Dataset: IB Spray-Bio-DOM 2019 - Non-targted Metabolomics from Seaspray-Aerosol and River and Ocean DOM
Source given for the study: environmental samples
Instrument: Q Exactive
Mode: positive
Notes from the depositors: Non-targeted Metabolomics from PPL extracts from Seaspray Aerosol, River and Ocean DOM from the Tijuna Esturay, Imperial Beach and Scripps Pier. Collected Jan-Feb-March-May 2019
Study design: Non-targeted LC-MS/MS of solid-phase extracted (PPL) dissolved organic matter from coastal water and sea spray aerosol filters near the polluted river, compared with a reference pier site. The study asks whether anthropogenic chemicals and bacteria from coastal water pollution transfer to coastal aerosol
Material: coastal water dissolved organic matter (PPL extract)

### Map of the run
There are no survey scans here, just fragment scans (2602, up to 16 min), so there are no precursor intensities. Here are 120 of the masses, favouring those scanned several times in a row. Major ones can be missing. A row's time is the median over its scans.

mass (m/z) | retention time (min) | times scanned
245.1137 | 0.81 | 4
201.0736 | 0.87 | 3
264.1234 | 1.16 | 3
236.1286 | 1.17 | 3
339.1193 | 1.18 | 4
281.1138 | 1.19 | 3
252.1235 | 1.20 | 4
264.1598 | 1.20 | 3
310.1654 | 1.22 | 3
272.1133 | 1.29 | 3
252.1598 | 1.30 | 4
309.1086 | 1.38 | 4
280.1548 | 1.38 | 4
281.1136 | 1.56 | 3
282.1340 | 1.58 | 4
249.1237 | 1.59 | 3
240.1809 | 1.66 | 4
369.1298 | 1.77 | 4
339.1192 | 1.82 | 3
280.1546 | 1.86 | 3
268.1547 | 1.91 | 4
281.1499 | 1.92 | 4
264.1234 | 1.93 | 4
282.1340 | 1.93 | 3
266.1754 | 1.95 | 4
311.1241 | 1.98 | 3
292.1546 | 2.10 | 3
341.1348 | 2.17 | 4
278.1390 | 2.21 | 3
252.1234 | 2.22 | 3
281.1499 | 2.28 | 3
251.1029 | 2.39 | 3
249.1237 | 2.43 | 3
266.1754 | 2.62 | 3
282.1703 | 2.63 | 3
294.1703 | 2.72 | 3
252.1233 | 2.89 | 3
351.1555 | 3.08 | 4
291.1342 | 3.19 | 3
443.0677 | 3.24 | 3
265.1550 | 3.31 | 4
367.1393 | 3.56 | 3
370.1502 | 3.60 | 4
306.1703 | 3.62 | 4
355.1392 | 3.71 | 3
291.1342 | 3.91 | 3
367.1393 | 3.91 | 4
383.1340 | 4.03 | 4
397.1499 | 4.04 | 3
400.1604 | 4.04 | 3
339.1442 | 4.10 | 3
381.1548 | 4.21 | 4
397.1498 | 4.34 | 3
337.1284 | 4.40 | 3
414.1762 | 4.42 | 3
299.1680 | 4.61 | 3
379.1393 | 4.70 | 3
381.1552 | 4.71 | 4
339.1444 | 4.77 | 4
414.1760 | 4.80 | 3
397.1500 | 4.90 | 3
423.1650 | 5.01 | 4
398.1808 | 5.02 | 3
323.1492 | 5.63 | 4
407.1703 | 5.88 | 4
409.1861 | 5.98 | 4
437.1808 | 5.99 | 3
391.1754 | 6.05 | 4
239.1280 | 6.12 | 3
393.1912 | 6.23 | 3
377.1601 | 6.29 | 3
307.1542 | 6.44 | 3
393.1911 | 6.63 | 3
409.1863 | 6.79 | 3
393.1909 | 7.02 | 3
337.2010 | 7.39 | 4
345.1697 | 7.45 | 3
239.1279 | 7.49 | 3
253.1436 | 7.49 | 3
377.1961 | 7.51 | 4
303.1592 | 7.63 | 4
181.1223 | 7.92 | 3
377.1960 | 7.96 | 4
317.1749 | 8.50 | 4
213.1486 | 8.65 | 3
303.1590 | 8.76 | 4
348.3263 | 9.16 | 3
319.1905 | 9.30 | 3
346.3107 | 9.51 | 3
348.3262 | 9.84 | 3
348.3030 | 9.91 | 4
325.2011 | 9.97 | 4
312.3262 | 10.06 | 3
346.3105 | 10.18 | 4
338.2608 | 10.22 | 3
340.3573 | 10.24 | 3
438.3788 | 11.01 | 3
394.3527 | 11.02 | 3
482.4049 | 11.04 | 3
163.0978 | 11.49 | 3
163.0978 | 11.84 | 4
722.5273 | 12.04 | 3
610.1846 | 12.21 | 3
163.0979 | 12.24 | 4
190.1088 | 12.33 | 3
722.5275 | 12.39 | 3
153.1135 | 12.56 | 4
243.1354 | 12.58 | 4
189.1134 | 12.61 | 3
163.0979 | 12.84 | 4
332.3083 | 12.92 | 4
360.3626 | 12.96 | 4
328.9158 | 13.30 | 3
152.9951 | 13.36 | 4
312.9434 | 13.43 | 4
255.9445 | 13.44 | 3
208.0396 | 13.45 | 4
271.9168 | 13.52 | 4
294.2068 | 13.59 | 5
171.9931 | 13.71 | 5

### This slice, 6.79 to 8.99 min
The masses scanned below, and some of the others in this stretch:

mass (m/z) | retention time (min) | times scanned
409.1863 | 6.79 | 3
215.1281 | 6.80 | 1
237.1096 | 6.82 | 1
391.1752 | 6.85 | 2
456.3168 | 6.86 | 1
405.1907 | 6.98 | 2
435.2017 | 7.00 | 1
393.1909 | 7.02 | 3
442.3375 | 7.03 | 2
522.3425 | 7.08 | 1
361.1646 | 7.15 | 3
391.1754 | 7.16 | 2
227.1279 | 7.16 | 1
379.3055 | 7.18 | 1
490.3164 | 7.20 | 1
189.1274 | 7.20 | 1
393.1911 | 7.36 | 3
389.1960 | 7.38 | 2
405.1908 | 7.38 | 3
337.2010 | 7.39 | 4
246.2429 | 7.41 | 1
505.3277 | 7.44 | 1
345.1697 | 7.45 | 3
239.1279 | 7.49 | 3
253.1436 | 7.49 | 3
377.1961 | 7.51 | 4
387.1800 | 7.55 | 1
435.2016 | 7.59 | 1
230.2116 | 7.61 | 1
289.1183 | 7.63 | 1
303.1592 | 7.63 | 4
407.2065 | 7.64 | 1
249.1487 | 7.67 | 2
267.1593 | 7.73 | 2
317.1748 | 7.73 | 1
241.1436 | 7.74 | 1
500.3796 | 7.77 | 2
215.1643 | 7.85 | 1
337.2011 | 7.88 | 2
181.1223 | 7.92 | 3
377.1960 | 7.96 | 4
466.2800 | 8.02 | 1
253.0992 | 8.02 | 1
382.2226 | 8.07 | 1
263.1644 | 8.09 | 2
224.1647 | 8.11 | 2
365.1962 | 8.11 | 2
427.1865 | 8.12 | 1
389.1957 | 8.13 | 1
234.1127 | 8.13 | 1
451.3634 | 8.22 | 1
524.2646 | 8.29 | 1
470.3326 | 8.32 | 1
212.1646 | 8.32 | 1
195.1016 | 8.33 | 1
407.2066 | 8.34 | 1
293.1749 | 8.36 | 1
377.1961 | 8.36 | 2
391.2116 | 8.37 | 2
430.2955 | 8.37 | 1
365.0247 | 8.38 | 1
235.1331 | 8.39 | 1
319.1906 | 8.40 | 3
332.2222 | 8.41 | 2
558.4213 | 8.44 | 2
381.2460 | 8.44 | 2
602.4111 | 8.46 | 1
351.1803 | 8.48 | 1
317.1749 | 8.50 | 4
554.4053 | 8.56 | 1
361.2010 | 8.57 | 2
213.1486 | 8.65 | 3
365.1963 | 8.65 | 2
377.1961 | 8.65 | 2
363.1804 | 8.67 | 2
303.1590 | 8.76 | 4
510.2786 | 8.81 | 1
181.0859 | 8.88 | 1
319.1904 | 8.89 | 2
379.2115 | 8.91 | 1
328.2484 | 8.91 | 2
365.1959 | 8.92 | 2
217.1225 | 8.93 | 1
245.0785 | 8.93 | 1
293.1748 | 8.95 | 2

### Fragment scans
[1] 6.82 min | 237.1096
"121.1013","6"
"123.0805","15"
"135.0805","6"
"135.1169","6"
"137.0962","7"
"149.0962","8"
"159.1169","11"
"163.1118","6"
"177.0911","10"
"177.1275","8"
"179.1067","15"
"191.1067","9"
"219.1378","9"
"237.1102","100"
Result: Ion formula probably C11H18NaO4+.
Annotated peaks:
- 121.1013: C9H13+
- 123.0805: C8H11O+
- 135.0805: C9H11O+
- 135.1169: C10H15+
- 137.0962: C9H13O+
- 149.0962: C10H13O+
- 163.1118: C11H15O+
- 177.0911: C11H13O2+
- 179.1067: C11H15O2+
- 237.1102: C11H18NaO4+ (precursor)

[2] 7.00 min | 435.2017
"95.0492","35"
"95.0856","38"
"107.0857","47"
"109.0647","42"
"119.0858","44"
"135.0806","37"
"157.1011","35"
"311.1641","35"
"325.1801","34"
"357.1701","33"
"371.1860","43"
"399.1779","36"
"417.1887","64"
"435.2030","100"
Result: Ion C23H31O8+, likely [M+H]+ of C23H30O8; structure open.
Annotated peaks:
- 95.0492: C6H7O+
- 95.0856: C7H11+
- 107.0857: C8H11+
- 109.0647: C7H9O+
- 119.0858: C9H11+
- 135.0806: C9H11O+
- 157.1011: C12H13+
- 311.1641: C20H23O3+
- 325.1801: C21H25O3+
- 357.1701: C21H25O5+ (C2H6O3 lost)
- 371.1860: C22H27O5+ (CH2O2 + H2O lost)
- 435.2030: C23H31O8+ (precursor)

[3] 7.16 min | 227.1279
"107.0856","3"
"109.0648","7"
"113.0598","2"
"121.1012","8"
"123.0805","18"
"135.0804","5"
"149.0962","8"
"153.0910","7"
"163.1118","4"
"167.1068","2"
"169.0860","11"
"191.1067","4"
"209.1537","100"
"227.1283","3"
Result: Ion C12H19O4+, likely [M+H]+ of C12H18O4; structure open. Some main peaks are unassigned, so the spectrum may be mixed.

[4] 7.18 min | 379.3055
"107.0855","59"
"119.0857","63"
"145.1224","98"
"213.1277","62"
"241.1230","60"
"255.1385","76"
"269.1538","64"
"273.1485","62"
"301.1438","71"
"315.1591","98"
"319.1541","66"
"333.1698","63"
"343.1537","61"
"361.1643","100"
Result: Ion formula probably C20H43O6+. The call may need more than this one scan.

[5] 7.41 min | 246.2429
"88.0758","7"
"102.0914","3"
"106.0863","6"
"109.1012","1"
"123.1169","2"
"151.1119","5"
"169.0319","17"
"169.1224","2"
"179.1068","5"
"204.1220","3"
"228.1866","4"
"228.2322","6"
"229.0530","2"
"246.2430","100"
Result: The ion is C14H32NO2+.

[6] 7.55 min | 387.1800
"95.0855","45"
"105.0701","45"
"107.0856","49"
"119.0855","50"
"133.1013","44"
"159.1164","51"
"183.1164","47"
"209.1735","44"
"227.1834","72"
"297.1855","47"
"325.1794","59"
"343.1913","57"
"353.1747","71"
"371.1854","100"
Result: Ion formula probably C22H27O6+. Another ion of the same compound would help confirm this.
Annotated peaks:
- 95.0855: C7H11+
- 105.0701: C8H9+
- 107.0856: C8H11+
- 119.0855: C9H11+
- 133.1013: C10H13+
- 159.1164: C12H15+
- 183.1164: C14H15+
- 297.1855: C20H25O2+ (C2H2O4 lost)
- 325.1794: C21H25O3+ (CH2O3 lost)
- 343.1913: C21H27O4+ (CO2 lost)

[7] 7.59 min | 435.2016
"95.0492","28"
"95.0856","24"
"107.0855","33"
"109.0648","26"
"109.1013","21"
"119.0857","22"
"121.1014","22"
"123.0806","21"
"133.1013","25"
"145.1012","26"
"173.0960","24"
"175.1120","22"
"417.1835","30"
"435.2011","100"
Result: Ion C23H31O8+, likely [M+H]+ of C23H30O8; structure open.
Annotated peaks:
- 95.0492: C6H7O+
- 95.0856: C7H11+
- 107.0855: C8H11+
- 109.0648: C7H9O+
- 109.1013: C8H13+
- 119.0857: C9H11+
- 121.1014: C9H13+
- 123.0806: C8H11O+
- 133.1013: C10H13+
- 145.1012: C11H13+
- 173.0960: C12H13O+
- 175.1120: C12H15O+
- 435.2011: C23H31O8+ (precursor)

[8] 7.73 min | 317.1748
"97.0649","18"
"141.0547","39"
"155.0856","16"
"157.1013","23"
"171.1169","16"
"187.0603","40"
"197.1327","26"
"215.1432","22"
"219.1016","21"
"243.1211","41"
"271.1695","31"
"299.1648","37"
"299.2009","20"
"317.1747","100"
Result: The ion is C19H25O4+.
Annotated peaks:
- 97.0649: C6H9O+
- 141.0547: C7H9O3+
- 155.0856: C12H11+
- 157.1013: C12H13+
- 171.1169: C13H15+
- 197.1327: C15H17+
- 215.1432: C15H19O+
- 219.1016: C13H15O3+ (C6H10O lost)
- 271.1695: C18H23O2+ (CH2O2 lost)
- 299.1648: C19H23O3+ (H2O lost)
- 317.1747: C19H25O4+ (precursor)

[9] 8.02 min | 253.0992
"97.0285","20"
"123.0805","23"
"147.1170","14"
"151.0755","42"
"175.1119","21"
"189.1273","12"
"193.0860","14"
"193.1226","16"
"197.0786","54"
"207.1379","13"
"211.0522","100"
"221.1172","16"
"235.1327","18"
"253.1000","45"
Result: Reads as metal adduct ion.

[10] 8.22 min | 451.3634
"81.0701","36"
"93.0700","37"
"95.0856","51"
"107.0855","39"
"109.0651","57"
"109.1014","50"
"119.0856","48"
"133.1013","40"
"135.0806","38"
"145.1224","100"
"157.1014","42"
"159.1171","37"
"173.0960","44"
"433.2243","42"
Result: Ion formula probably C24H51O7+. Another ion of the same compound would help confirm this.
Annotated peaks:
- 81.0701: C6H9+
- 93.0700: C7H9+
- 95.0856: C7H11+
- 107.0855: C8H11+
- 109.0651: C7H9O+
- 109.1014: C8H13+
- 119.0856: C9H11+
- 133.1013: C10H13+
- 135.0806: C9H11O+
- 145.1224: C8H17O2+
- 157.1014: C12H13+
- 159.1171: C12H15+
- 173.0960: C12H13O+

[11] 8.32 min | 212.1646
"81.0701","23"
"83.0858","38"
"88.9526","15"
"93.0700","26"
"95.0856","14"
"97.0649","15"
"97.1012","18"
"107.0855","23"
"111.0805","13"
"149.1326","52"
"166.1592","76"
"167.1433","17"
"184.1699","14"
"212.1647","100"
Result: The ion is C12H22NO2+.
Annotated peaks:
- 81.0701: C6H9+
- 83.0858: C6H11+
- 93.0700: C7H9+
- 95.0856: C7H11+
- 97.0649: C6H9O+
- 97.1012: C7H13+
- 107.0855: C8H11+
- 111.0805: C7H11O+
- 149.1326: C11H17+ (CH5NO2 lost)
- 166.1592: C11H20N+ (CH2O2 lost)
- 167.1433: C11H19O+ (CH3NO lost)
- 184.1699: C11H22NO+ (CO lost)
- 212.1647: C12H22NO2+ (precursor)

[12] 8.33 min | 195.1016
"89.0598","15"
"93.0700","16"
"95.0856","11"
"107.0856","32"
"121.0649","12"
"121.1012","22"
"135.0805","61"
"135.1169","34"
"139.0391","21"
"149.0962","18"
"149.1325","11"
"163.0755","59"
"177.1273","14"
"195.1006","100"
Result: The ion is C11H15O3+.
Annotated peaks:
- 93.0700: C7H9+
- 95.0856: C7H11+
- 107.0856: C8H11+ (C3H4O3 lost)
- 121.0649: C8H9O+ (C3H6O2 lost)
- 121.1012: C9H13+ (C2H2O3 lost)
- 135.0805: C9H11O+ (C2H4O2 lost)
- 139.0391: C7H7O3+ (C4H8 lost)
- 149.0962: C10H13O+ (CH2O2 lost)
- 163.0755: C10H11O2+ (CH4O lost)
- 195.1006: C11H15O3+ (precursor)

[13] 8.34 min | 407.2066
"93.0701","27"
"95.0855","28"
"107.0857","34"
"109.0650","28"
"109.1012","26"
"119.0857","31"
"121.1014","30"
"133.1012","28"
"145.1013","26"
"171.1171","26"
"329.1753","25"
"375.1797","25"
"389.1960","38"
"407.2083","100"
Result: Ion C22H31O7+, likely [M+H]+ of C22H30O7; structure open.
Annotated peaks:
- 93.0701: C7H9+
- 95.0855: C7H11+
- 107.0857: C8H11+
- 109.0650: C7H9O+
- 109.1012: C8H13+
- 119.0857: C9H11+
- 121.1014: C9H13+
- 133.1012: C10H13+
- 145.1013: C11H13+
- 171.1171: C13H15+
- 329.1753: C20H25O4+ (C2H6O3 lost)
- 375.1797: C21H27O6+ (CH4O lost)
- 389.1960: C22H29O6+ (H2O lost)
- 407.2083: C22H31O7+ (precursor)

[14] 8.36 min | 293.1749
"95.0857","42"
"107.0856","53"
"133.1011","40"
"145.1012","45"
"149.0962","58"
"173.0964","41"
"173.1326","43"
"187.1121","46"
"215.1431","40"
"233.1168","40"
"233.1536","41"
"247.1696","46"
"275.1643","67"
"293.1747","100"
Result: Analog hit: parthenolide | C=C1C(=O)OC2C1CCC(C)=CCCC1(C)OC21 | [M+H]+ | delta +44.0262 | +C2H4O. 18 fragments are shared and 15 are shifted. Ion C17H25O4+, neutral C17H24O4. Treat the relationship as a lead only.
Annotated peaks:
- 95.0857: C7H11+
- 107.0856: C8H11+
- 133.1011: C10H13+
- 145.1012: C11H13+
- 149.0962: C10H13O+
- 173.0964: C12H13O+
- 187.1121: C13H15O+
- 215.1431: C15H19O+ (C2H6O3 lost)
- 233.1168: C14H17O3+ (C3H8O lost)
- 233.1536: C15H21O2+ (C2H4O2 lost)
- 247.1696: C16H23O2+ (CH2O2 lost)
- 275.1643: C17H23O3+ (H2O lost)
- 293.1747: C17H25O4+ (precursor)

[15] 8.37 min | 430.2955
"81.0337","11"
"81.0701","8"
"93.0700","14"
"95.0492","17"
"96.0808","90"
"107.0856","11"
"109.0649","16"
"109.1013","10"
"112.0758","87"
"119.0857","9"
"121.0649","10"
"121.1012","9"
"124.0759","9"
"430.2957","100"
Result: The ion is C26H40NO4+.
Annotated peaks:
- 81.0337: C5H5O+
- 81.0701: C6H9+
- 93.0700: C7H9+
- 95.0492: C6H7O+
- 96.0808: C6H10N+
- 107.0856: C8H11+
- 109.0649: C7H9O+
- 109.1013: C8H13+
- 112.0758: C6H10NO+
- 119.0857: C9H11+
- 121.0649: C8H9O+
- 121.1012: C9H13+
- 124.0759: C7H10NO+
- 430.2957: C26H40NO4+ (precursor)

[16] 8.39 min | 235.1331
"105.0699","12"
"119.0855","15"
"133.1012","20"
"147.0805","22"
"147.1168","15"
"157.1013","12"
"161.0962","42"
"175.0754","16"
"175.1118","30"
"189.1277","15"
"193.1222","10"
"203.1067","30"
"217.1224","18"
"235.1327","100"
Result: The ion is C14H19O3+.
Annotated peaks:
- 105.0699: C8H9+
- 119.0855: C9H11+
- 133.1012: C10H13+
- 147.0805: C10H11O+ (C4H8O2 lost)
- 147.1168: C11H15+ (C3H4O3 lost)
- 157.1013: C12H13+ (C2H6O3 lost)
- 161.0962: C11H13O+ (C3H6O2 lost)
- 175.0754: C11H11O2+ (C3H8O lost)
- 175.1118: C12H15O+ (C2H4O2 lost)
- 189.1277: C13H17O+ (CH2O2 lost)
- 193.1222: C12H17O2+ (C2H2O lost)
- 203.1067: C13H15O2+ (CH4O lost)
- 217.1224: C14H17O2+ (H2O lost)
- 235.1327: C14H19O3+ (precursor)

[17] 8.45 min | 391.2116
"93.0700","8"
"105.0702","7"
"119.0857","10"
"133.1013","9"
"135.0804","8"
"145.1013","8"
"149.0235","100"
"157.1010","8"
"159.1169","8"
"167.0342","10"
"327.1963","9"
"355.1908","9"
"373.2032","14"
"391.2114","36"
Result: The ion is C22H31O6+.
Annotated peaks:
- 93.0700: C7H9+
- 105.0702: C8H9+
- 119.0857: C9H11+
- 133.1013: C10H13+
- 135.0804: C9H11O+
- 145.1013: C11H13+
- 149.0235: C8H5O3+
- 157.1010: C12H13+
- 159.1169: C12H15+
- 167.0342: C8H7O4+
- 327.1963: C21H27O3+ (CH2O2 + H2O lost)
- 355.1908: C22H27O4+ (2 H2O lost)
- 391.2114: C22H31O6+ (precursor)

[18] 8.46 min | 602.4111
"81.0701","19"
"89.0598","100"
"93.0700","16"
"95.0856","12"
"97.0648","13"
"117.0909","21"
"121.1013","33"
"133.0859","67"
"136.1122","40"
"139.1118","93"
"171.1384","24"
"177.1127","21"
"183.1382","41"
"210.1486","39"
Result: The ion is C28H60NO12+. Class: Fatty Acyls.
Annotated peaks:
- 81.0701: C6H9+
- 89.0598: C4H9O2+
- 93.0700: C7H9+
- 95.0856: C7H11+
- 97.0648: C6H9O+
- 117.0909: C6H13O2+
- 121.1013: C9H13+
- 133.0859: C6H13O3+
- 139.1118: C9H15O+
- 171.1384: C10H19O2+
- 177.1127: C8H17O4+
- 183.1382: C11H19O2+
- 210.1486: C12H20NO2+

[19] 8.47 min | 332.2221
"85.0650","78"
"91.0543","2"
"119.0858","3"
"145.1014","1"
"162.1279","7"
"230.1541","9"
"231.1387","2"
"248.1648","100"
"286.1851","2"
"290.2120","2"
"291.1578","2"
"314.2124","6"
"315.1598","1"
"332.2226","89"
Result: The ion is C20H30NO3+.
Annotated peaks:
- 85.0650: C5H9O+
- 162.1279: C11H16N+
- 230.1541: C15H20NO+
- 248.1648: C15H22NO2+ (C5H8O lost)
- 314.2124: C20H28NO2+ (H2O lost)
- 332.2226: C20H30NO3+ (precursor)

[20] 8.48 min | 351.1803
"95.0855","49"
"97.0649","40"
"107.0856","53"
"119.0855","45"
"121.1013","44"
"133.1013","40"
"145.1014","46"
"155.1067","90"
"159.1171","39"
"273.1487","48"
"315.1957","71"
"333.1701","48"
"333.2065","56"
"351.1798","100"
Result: Ion C19H27O6+, likely [M+H]+ of C19H26O6; structure open.
Annotated peaks:
- 95.0855: C7H11+
- 97.0649: C6H9O+
- 107.0856: C8H11+
- 119.0855: C9H11+
- 121.1013: C9H13+
- 133.1013: C10H13+
- 145.1014: C11H13+
- 155.1067: C9H15O2+
- 159.1171: C12H15+
- 273.1487: C17H21O3+ (C2H6O3 lost)
- 333.1701: C19H25O5+ (H2O lost)
- 351.1798: C19H27O6+ (precursor)

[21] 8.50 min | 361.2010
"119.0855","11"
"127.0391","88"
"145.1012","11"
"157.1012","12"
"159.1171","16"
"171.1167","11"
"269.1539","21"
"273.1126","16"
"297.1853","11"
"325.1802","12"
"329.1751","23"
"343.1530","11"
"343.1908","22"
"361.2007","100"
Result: The ion is C21H29O5+.
Annotated peaks:
- 119.0855: C9H11+
- 127.0391: C6H7O3+
- 145.1012: C11H13+
- 157.1012: C12H13+
- 159.1171: C12H15+
- 171.1167: C13H15+
- 269.1539: C18H21O2+ (C3H8O3 lost)
- 273.1126: C16H17O4+ (C5H12O lost)
- 297.1853: C20H25O2+ (CH2O2 + H2O lost)
- 325.1802: C21H25O3+ (2 H2O lost)
- 329.1751: C20H25O4+ (CH4O lost)
- 343.1908: C21H27O4+ (H2O lost)
- 361.2007: C21H29O5+ (precursor)

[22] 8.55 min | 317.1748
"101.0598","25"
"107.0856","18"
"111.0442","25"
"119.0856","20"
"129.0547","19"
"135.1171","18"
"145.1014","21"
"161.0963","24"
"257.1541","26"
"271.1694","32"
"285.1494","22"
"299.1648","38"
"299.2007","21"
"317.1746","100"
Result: The ion is C19H25O4+.
Annotated peaks:
- 101.0598: C5H9O2+
- 107.0856: C8H11+
- 111.0442: C6H7O2+
- 119.0856: C9H11+
- 129.0547: C6H9O3+
- 135.1171: C10H15+
- 145.1014: C11H13+
- 161.0963: C11H13O+
- 257.1541: C17H21O2+ (C2H4O2 lost)
- 271.1694: C18H23O2+ (CH2O2 lost)
- 285.1494: C18H21O3+ (CH4O lost)
- 299.1648: C19H23O3+ (H2O lost)
- 317.1746: C19H25O4+ (precursor)

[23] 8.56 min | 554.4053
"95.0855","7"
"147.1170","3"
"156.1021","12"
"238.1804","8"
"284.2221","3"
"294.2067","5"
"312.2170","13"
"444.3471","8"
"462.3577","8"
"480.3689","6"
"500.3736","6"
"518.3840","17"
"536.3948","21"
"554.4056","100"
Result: Ion C31H56NO7+, likely [M+H]+ of C31H55NO7; structure open.
Annotated peaks:
- 95.0855: C7H11+
- 147.1170: C11H15+
- 156.1021: C8H14NO2+
- 238.1804: C14H24NO2+
- 284.2221: C16H30NO3+
- 294.2067: C17H28NO3+
- 312.2170: C17H30NO4+
- 444.3471: C28H46NO3+
- 462.3577: C28H48NO4+ (C3H8O3 lost)
- 480.3689: C28H50NO5+ (C3H6O2 lost)
- 500.3736: C31H50NO4+ (3 H2O lost)
- 518.3840: C31H52NO5+ (2 H2O lost)
- 536.3948: C31H54NO6+ (H2O lost)
- 554.4056: C31H56NO7+ (precursor)

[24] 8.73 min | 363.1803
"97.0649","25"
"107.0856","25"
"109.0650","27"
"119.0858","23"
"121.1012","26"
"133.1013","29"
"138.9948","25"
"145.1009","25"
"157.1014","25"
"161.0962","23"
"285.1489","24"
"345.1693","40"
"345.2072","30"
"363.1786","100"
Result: Ion C20H27O6+, likely [M+H]+ of C20H26O6; structure open.
Annotated peaks:
- 97.0649: C6H9O+
- 107.0856: C8H11+
- 109.0650: C7H9O+
- 119.0858: C9H11+
- 121.1012: C9H13+
- 133.1013: C10H13+
- 145.1009: C11H13+
- 157.1014: C12H13+
- 161.0962: C11H13O+
- 285.1489: C18H21O3+ (C2H6O3 lost)
- 345.1693: C20H25O5+ (H2O lost)
- 363.1786: C20H27O6+ (precursor)

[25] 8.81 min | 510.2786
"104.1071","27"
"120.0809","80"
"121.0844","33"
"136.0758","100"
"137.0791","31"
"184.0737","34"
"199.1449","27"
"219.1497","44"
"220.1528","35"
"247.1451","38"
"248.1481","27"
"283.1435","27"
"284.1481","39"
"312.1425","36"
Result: Fragments with one fitting formula: 136.0758 C8H10NO+, 120.0809 C8H10N+, 104.1071 C5H14NO+.

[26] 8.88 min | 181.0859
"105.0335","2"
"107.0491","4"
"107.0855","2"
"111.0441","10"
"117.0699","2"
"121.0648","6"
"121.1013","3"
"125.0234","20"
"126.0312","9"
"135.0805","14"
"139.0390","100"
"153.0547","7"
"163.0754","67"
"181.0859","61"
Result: Ion C10H13O3+, likely [M+H]+ of C10H12O3; structure open.
Annotated peaks:
- 107.0491: C7H7O+ (C3H6O2 lost)
- 111.0441: C6H7O2+ (C4H6O lost)
- 121.0648: C8H9O+ (C2H4O2 lost)
- 125.0234: C6H5O3+ (C4H8 lost)
- 135.0805: C9H11O+ (CH2O2 lost)
- 139.0390: C7H7O3+ (C3H6 lost)
- 153.0547: C8H9O3+ (C2H4 lost)
- 163.0754: C10H11O2+ (H2O lost)
- 181.0859: C10H13O3+ (precursor)

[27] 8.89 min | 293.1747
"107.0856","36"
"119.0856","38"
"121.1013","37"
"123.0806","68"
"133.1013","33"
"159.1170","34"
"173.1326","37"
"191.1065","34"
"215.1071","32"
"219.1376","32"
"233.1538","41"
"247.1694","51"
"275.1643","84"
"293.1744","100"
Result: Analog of parthenolide (C=C1C(=O)OC2C1CCC(C)=CCCC1(C)OC21); mass difference +44.0262, +C2H4O. (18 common, 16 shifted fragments) Formula C17H24O4, [M+H]+. The link is tentative.
Annotated peaks:
- 107.0856: C8H11+
- 119.0856: C9H11+
- 121.1013: C9H13+
- 123.0806: C8H11O+
- 133.1013: C10H13+
- 159.1170: C12H15+
- 191.1065: C12H15O2+
- 215.1071: C14H15O2+
- 219.1376: C14H19O2+ (C3H6O2 lost)
- 233.1538: C15H21O2+ (C2H4O2 lost)
- 247.1694: C16H23O2+ (CH2O2 lost)
- 275.1643: C17H23O3+ (H2O lost)
- 293.1744: C17H25O4+ (precursor)

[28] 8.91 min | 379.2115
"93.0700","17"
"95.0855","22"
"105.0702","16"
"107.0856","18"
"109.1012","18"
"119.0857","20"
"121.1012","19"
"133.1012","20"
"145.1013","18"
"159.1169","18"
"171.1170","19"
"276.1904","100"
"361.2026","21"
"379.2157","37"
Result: The ion is C21H31O6+.
Annotated peaks:
- 93.0700: C7H9+
- 95.0855: C7H11+
- 105.0702: C8H9+
- 107.0856: C8H11+
- 109.1012: C8H13+
- 119.0857: C9H11+
- 121.1012: C9H13+
- 133.1012: C10H13+
- 145.1013: C11H13+
- 159.1169: C12H15+
- 171.1170: C13H15+
- 379.2157: C21H31O6+ (precursor)

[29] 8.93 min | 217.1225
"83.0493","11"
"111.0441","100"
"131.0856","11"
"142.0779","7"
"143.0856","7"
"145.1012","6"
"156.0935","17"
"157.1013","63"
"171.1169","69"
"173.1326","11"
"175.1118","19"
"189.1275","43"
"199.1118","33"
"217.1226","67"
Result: The ion is C14H17O2+.
Annotated peaks:
- 83.0493: C5H7O+
- 111.0441: C6H7O2+
- 131.0856: C10H11+ (C4H6O2 lost)
- 143.0856: C11H11+ (C3H6O2 lost)
- 145.1012: C11H13+ (C3H4O2 lost)
- 156.0935: C12H12+•
- 157.1013: C12H13+ (C2H4O2 lost)
- 171.1169: C13H15+ (CH2O2 lost)
- 173.1326: C13H17+ (CO2 lost)
- 175.1118: C12H15O+ (C2H2O lost)
- 189.1275: C13H17O+ (CO lost)
- 199.1118: C14H15O+ (H2O lost)
- 217.1226: C14H17O2+ (precursor)

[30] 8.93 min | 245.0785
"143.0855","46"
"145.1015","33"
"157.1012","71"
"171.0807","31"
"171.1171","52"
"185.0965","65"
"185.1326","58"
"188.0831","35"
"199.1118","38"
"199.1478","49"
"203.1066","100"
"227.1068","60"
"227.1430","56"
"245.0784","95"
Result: Ion formula probably C12H14NaO4+.

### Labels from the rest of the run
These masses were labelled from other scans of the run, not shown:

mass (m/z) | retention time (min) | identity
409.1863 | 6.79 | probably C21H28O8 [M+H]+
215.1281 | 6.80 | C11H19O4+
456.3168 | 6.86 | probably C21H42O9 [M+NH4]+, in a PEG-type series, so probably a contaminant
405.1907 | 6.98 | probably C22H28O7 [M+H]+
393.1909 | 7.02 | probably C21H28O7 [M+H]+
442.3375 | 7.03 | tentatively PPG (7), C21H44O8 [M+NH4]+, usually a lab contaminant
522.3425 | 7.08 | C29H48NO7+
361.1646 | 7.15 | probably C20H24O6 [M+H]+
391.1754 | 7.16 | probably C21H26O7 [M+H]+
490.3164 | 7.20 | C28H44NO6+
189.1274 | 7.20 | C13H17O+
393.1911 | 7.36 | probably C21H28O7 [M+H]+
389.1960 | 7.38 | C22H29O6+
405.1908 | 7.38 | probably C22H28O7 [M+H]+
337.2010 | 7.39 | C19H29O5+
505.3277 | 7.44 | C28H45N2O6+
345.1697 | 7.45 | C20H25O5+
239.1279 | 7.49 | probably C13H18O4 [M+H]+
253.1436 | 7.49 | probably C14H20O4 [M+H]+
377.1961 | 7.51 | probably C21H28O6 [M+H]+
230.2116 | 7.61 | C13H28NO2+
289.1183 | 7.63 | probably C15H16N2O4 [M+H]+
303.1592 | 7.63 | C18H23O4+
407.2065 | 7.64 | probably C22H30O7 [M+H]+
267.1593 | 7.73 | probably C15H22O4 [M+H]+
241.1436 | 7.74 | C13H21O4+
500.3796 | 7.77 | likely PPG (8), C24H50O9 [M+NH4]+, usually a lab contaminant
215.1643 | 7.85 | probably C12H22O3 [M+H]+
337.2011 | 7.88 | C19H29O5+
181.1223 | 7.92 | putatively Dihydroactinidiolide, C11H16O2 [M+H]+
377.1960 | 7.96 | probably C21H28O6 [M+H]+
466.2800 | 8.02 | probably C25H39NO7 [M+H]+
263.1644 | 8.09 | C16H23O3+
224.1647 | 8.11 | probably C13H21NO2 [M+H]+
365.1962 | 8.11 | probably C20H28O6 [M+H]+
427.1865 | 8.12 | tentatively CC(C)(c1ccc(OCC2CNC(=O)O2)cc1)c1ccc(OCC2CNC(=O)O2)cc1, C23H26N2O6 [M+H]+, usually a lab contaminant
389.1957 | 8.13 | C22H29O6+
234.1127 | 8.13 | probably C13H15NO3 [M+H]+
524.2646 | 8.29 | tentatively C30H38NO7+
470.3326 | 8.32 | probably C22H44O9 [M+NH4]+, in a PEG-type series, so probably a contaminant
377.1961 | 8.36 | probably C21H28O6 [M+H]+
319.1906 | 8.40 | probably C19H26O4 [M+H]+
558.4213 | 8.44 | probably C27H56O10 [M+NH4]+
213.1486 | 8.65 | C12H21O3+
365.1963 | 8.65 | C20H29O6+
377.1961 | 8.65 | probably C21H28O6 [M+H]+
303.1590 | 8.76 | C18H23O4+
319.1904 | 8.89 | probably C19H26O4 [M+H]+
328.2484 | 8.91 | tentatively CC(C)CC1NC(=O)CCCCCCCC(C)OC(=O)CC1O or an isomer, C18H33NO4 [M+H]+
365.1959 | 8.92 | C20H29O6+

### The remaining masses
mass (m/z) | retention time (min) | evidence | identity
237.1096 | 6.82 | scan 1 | tentatively C11H18NaO4+
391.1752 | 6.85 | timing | probably [M+H-H2O]+ of the molecule that gives 409.1863 (C21H28O8)
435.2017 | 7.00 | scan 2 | probably C23H30O8 [M+H]+
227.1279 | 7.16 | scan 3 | probably C12H18O4 [M+H]+ (the spectrum may be mixed)
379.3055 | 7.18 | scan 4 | tentatively C20H43O6+
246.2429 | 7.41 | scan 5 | probably C14H32NO2+
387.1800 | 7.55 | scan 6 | tentatively C22H27O6+
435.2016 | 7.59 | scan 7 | probably C23H30O8 [M+H]+
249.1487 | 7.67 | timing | probably [M+H-H2O]+ of the molecule that gives 267.1593 (C15H22O4)
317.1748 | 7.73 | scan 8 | C19H25O4+
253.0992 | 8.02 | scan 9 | probably a metal adduct ion
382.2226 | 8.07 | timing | probably [M+NH4]+ of the molecule that gives 365.1962 (C20H28O6)
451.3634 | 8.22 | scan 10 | tentatively C24H51O7+
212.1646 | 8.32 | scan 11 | C12H22NO2+
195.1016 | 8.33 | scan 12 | C11H15O3+
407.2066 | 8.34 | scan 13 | probably C22H30O7 [M+H]+
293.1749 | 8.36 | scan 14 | probably C17H24O4 [M+H]+
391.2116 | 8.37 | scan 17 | C22H31O6+
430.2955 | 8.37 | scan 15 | C26H40NO4+
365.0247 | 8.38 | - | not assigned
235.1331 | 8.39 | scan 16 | C14H19O3+
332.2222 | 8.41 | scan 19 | C20H30NO3+
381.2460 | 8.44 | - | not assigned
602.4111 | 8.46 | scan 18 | C28H60NO12+, in a PEG-type series, so probably a contaminant
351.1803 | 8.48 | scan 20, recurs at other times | probably C19H26O6 [M+H]+ (perhaps background, or a peak's tail)
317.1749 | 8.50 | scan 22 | C19H25O4+
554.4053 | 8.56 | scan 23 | probably C31H55NO7 [M+H]+
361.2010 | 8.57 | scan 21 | C21H29O5+
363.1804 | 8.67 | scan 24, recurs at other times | probably C20H26O6 [M+H]+ (perhaps background, or a peak's tail)
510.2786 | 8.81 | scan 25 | not assigned
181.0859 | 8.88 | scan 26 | probably C10H12O3 [M+H]+
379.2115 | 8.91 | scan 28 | C21H31O6+
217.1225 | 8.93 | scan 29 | C14H17O2+
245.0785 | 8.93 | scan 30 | tentatively C12H14NaO4+
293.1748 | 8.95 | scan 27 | probably C17H24O4 [M+H]+

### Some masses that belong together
- At 6.79 min, 2 masses probably come from one molecule, C21H28O8: 409.1863 [M+H]+ and 391.1752 [M+H-H2O]+.
- At 7.73 min, 2 masses probably come from one molecule, C15H22O4: 267.1593 [M+H]+ and 249.1487 [M+H-H2O]+.
- At 8.11 min, 2 masses probably come from one molecule, C20H28O6: 365.1962 [M+H]+ and 382.2226 [M+NH4]+.